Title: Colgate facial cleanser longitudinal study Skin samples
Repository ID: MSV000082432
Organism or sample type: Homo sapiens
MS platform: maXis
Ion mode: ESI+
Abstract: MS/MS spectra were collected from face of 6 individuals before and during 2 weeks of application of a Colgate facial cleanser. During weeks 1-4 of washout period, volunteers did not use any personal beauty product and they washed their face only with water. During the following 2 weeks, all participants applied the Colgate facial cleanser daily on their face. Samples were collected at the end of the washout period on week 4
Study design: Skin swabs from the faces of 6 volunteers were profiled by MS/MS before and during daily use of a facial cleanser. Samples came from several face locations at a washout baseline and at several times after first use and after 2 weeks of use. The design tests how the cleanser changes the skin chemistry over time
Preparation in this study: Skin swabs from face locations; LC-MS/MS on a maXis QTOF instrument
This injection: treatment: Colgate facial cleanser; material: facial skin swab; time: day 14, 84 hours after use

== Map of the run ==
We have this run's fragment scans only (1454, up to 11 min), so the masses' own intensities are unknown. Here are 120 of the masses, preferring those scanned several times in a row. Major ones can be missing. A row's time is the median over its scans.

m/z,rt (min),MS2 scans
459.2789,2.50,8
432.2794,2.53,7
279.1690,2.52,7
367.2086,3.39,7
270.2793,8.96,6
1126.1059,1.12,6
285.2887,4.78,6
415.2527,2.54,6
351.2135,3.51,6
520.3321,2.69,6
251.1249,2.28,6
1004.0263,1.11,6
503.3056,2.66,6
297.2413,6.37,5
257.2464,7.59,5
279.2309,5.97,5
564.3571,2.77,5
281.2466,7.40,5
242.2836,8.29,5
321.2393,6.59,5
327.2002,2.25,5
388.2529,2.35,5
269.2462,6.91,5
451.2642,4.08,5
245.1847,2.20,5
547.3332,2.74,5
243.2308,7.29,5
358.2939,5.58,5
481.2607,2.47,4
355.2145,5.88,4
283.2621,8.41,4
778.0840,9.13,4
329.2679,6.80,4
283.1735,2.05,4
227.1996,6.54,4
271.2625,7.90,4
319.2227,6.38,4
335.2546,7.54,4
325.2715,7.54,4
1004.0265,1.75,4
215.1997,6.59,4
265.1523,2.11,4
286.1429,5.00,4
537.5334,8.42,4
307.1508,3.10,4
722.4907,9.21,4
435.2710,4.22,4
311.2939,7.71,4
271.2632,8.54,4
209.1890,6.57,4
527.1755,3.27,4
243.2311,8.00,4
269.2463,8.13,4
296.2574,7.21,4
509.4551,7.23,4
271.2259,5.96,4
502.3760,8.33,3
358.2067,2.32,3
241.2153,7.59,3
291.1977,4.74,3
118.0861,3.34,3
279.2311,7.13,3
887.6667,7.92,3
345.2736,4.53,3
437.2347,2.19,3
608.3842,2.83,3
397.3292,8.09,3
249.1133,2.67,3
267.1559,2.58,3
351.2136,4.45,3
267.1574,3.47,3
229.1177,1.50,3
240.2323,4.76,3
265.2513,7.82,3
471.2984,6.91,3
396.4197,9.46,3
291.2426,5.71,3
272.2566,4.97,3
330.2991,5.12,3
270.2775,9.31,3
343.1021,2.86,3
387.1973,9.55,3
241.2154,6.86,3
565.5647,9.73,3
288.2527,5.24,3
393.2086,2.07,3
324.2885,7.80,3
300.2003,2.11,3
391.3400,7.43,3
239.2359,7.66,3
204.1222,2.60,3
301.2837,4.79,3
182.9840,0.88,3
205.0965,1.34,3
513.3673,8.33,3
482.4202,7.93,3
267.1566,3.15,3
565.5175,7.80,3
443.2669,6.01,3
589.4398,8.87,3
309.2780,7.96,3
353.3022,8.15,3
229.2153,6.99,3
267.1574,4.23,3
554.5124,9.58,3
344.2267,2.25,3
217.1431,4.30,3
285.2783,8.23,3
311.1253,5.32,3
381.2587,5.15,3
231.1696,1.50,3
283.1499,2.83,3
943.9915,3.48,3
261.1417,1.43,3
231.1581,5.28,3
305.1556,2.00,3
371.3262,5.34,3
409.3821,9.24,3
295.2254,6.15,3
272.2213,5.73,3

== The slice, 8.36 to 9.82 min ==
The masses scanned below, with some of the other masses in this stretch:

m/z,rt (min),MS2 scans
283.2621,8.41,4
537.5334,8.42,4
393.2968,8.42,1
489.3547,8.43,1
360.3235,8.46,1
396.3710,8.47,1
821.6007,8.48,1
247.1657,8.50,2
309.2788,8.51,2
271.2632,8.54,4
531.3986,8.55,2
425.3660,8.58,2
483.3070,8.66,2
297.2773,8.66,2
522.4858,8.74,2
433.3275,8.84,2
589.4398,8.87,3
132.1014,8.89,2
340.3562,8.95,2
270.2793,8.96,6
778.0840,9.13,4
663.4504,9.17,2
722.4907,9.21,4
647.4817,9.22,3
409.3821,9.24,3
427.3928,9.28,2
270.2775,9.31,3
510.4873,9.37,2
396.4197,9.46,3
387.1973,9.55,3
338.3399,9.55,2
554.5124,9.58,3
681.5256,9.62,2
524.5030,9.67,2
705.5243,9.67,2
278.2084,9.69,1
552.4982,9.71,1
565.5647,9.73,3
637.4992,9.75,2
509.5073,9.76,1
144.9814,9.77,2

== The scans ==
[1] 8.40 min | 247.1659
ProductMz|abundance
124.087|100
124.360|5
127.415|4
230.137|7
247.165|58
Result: Composition C12H19N6+; not identified further. A better scan would help confirm this. Confidence 0.94.
Annotated peaks:
  124.087: C6H10N3+
  247.165: C12H19N6+ (precursor)

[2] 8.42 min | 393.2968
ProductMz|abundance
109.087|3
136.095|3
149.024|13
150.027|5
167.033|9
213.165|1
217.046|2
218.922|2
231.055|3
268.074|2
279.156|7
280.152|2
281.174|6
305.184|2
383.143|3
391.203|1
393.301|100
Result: Composition C24H41O4+; not identified further. A better scan would help confirm this. Confidence 0.91.
Annotated peaks:
  149.024: C8H5O3+
  167.033: C8H7O4+
  213.165: C16H21+
  279.156: C16H23O4+
  281.174: C16H25O4+
  393.301: C24H41O4+ (precursor)
Chance of each structure for C24H40O4 [M+H]+:
  Hyodeoxycholic acid, CC(CCC(=O)O)C1CCC2C3CC(O)C4CC(O)CCC4(C)C3CCC12C: 0.15
  ChenoDeoxyCholic acid, CC(CCC(=O)O)C1CCC2C3C(O)CC4CC(O)CCC4(C)C3CCC12C: 0.03
  not listed: 0.82

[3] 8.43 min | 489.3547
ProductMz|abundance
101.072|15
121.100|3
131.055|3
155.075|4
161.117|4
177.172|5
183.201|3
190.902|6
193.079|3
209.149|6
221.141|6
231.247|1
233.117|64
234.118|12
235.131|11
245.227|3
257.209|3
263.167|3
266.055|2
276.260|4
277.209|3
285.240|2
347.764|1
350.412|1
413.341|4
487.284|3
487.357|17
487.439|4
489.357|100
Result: Ion formula probably C30H49O5+. A better scan would help confirm this. Confidence 0.82.
Annotated peaks:
  121.100: C9H13+
  161.117: C8H17O3+
  233.117: C14H17O3+
  235.131: C14H19O3+
  245.227: C18H29+
  257.209: C15H29O3+
  413.341: C28H45O2+ (loss of C2H4O3)
  489.357: C30H49O5+ (precursor)

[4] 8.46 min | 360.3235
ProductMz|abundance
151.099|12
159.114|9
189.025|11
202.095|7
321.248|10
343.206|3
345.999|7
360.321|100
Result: Composition C22H43NNaO+; not identified further. This ion alone may not settle the call.

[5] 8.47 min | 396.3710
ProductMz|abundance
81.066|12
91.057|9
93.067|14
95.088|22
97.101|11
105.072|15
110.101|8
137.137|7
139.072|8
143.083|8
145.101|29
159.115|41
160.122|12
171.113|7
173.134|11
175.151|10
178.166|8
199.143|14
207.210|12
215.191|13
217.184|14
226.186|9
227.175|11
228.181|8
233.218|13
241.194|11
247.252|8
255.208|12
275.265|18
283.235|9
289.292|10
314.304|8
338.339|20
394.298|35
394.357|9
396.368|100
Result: By mass alone: 145.101 C11H13+, 97.101 C7H13+.

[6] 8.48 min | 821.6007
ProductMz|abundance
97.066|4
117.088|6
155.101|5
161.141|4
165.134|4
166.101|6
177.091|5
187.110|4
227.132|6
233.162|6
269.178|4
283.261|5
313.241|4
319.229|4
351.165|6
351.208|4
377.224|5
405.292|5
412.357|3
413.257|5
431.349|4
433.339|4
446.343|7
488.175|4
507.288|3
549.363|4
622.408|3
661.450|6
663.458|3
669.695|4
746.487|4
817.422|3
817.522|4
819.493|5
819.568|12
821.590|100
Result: Ion formula probably C42H86NaO13+. This ion alone may not settle the call.

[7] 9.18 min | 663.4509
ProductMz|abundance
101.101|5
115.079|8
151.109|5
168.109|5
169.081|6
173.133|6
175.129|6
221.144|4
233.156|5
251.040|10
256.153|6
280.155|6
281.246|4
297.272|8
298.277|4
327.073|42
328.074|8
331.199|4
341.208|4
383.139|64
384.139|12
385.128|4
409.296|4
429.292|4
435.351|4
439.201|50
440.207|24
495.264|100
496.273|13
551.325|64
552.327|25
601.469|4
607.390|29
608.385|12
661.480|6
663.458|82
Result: Formula C42H63O4P, ion [M+H]+. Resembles Tris(2,4-di-tert-butylphenyl)phosphate (CC(C)(C)c1ccc(OP(=O)(Oc2ccc(C(C)(C)C)cc2C(C)(C)C)Oc2ccc(C(C)(C)C)cc2C(C)(C)C)c(C(C)(C)C)c1) but not peak for peak; possibly an isomer. (Organic acids and derivatives > Organic phosphoric acids and derivatives).
Annotated peaks:
  383.139: C22H24O4P+
  439.201: C26H32O4P+
  495.264: C30H40O4P+
  551.325: C34H48O4P+
  607.390: C38H56O4P+ (loss of C4H8)
  663.458: C42H64O4P+ (precursor)

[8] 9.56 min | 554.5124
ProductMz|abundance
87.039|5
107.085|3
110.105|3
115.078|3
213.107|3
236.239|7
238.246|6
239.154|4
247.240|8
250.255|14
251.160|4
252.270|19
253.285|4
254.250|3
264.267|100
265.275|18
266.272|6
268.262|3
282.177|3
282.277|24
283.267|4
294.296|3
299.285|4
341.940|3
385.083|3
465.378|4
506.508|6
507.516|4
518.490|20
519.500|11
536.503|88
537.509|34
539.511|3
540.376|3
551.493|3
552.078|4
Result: Ion C34H68NO4+, likely [M+H]+ of C34H67NO4; structure open. Confidence 0.96.
Annotated peaks:
  236.239: C16H30N+
  247.240: C18H31+
  252.270: C17H34N+
  264.267: C18H34N+
  282.277: C18H36NO+
  518.490: C34H64NO2+ (loss of 2 H2O)
  536.503: C34H66NO3+ (loss of H2O)

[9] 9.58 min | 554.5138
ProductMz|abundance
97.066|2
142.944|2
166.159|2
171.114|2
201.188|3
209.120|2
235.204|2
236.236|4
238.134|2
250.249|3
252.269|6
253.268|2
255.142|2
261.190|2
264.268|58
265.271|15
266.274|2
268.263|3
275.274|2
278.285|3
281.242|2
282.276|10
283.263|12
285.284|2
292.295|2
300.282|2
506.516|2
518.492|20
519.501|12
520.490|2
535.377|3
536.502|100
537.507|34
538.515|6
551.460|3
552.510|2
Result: Ion C34H68NO4+, likely [M+H]+ of C34H67NO4; structure open. Confidence 0.96. Likely class: Organooxygen compounds.
Annotated peaks:
  236.236: C16H30N+
  252.269: C17H34N+
  264.268: C18H34N+
  283.263: C18H35O2+
  518.492: C34H64NO2+ (loss of 2 H2O)
  536.502: C34H66NO3+ (loss of H2O)

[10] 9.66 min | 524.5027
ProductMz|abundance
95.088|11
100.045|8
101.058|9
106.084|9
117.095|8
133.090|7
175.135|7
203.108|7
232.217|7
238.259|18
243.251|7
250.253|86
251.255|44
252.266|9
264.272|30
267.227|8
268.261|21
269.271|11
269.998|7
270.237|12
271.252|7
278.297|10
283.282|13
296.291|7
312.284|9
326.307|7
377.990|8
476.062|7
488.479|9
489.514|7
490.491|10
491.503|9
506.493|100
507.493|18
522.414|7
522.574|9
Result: Ion C33H66NO3+, likely [M+H]+ of C33H65NO3; structure open. Confidence 0.95. Likely class: Sphingolipids.
Annotated peaks:
  101.058: C5H9O2+
  250.253: C17H32N+
  252.266: C17H34N+
  268.261: C17H34NO+
  326.307: C20H40NO2+
  488.479: C33H62NO+ (loss of 2 H2O)
  506.493: C33H64NO2+ (loss of H2O)

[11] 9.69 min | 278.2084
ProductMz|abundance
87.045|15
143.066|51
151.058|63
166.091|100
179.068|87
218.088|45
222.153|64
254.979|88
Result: Ion formula probably C17H28NO2+. A better scan would help confirm this. Some main peaks are unassigned, so the spectrum may be mixed.

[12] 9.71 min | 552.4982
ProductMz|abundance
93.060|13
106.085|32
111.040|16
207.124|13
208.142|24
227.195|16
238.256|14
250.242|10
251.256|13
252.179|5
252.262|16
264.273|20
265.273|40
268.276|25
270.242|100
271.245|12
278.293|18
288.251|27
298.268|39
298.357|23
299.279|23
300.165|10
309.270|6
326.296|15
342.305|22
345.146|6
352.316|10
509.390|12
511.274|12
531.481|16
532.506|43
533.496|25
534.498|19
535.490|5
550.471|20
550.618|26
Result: Ion formula probably C34H66NO4+. Some main peaks are unassigned, so the spectrum may be mixed.

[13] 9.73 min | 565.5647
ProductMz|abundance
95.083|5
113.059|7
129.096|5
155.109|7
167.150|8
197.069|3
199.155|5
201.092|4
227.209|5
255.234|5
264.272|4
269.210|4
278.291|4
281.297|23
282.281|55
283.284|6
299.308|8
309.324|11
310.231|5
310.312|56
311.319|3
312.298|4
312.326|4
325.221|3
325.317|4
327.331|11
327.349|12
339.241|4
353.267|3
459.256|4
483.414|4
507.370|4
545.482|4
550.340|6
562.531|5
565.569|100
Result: Composition C36H73N2O2+; not identified further. A better scan would help confirm this.

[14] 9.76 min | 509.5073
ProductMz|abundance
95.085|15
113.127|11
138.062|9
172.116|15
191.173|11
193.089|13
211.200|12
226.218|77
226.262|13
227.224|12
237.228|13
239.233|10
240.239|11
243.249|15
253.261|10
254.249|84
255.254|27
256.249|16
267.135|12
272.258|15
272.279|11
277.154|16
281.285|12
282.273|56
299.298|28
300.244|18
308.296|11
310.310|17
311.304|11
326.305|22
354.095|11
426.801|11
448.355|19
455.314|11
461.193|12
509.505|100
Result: Ion formula probably C32H65N2O2+. A better scan would help confirm this.

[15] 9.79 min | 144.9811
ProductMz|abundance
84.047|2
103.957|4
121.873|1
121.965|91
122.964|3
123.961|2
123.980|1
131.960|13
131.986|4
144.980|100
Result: Likely inorganic or metal-containing ion. Confidence 0.80.

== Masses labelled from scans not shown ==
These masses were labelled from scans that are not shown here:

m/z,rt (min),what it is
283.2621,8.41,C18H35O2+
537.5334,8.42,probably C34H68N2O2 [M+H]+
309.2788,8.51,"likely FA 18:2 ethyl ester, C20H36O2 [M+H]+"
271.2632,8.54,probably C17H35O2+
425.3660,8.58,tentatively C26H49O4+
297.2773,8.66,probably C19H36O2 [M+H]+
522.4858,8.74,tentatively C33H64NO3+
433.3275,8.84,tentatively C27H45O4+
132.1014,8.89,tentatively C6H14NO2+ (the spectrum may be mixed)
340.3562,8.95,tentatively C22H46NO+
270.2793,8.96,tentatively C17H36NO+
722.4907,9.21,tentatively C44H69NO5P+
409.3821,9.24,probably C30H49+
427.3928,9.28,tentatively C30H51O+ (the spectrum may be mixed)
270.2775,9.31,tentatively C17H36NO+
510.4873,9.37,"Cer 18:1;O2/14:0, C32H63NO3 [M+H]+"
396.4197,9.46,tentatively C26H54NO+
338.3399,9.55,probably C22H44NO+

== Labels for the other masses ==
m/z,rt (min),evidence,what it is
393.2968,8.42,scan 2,probably C24H41O4+
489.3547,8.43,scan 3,tentatively C30H49O5+
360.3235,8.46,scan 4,probably C22H43NNaO+
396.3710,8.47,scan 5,not assigned
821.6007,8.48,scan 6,tentatively C42H86NaO13+
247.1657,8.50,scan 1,probably C12H19N6+
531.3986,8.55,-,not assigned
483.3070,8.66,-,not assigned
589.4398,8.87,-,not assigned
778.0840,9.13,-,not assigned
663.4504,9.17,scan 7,"tentatively Tris(2,4-di-tert-butylphenyl)phosphate or an isomer, C42H63O4P [M+H]+, usually a lab contaminant"
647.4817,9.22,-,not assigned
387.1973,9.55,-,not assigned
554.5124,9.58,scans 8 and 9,probably C34H67NO4 [M+H]+
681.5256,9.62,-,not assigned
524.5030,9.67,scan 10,probably C33H65NO3 [M+H]+
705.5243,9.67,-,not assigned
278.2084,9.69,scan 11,tentatively C17H28NO2+ (the spectrum may be mixed)
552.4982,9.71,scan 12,tentatively C34H66NO4+ (the spectrum may be mixed)
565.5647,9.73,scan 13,probably C36H73N2O2+
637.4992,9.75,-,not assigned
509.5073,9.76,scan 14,tentatively C32H65N2O2+
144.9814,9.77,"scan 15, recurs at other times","probably an inorganic or metal-containing ion (perhaps background, or a peak's tail)"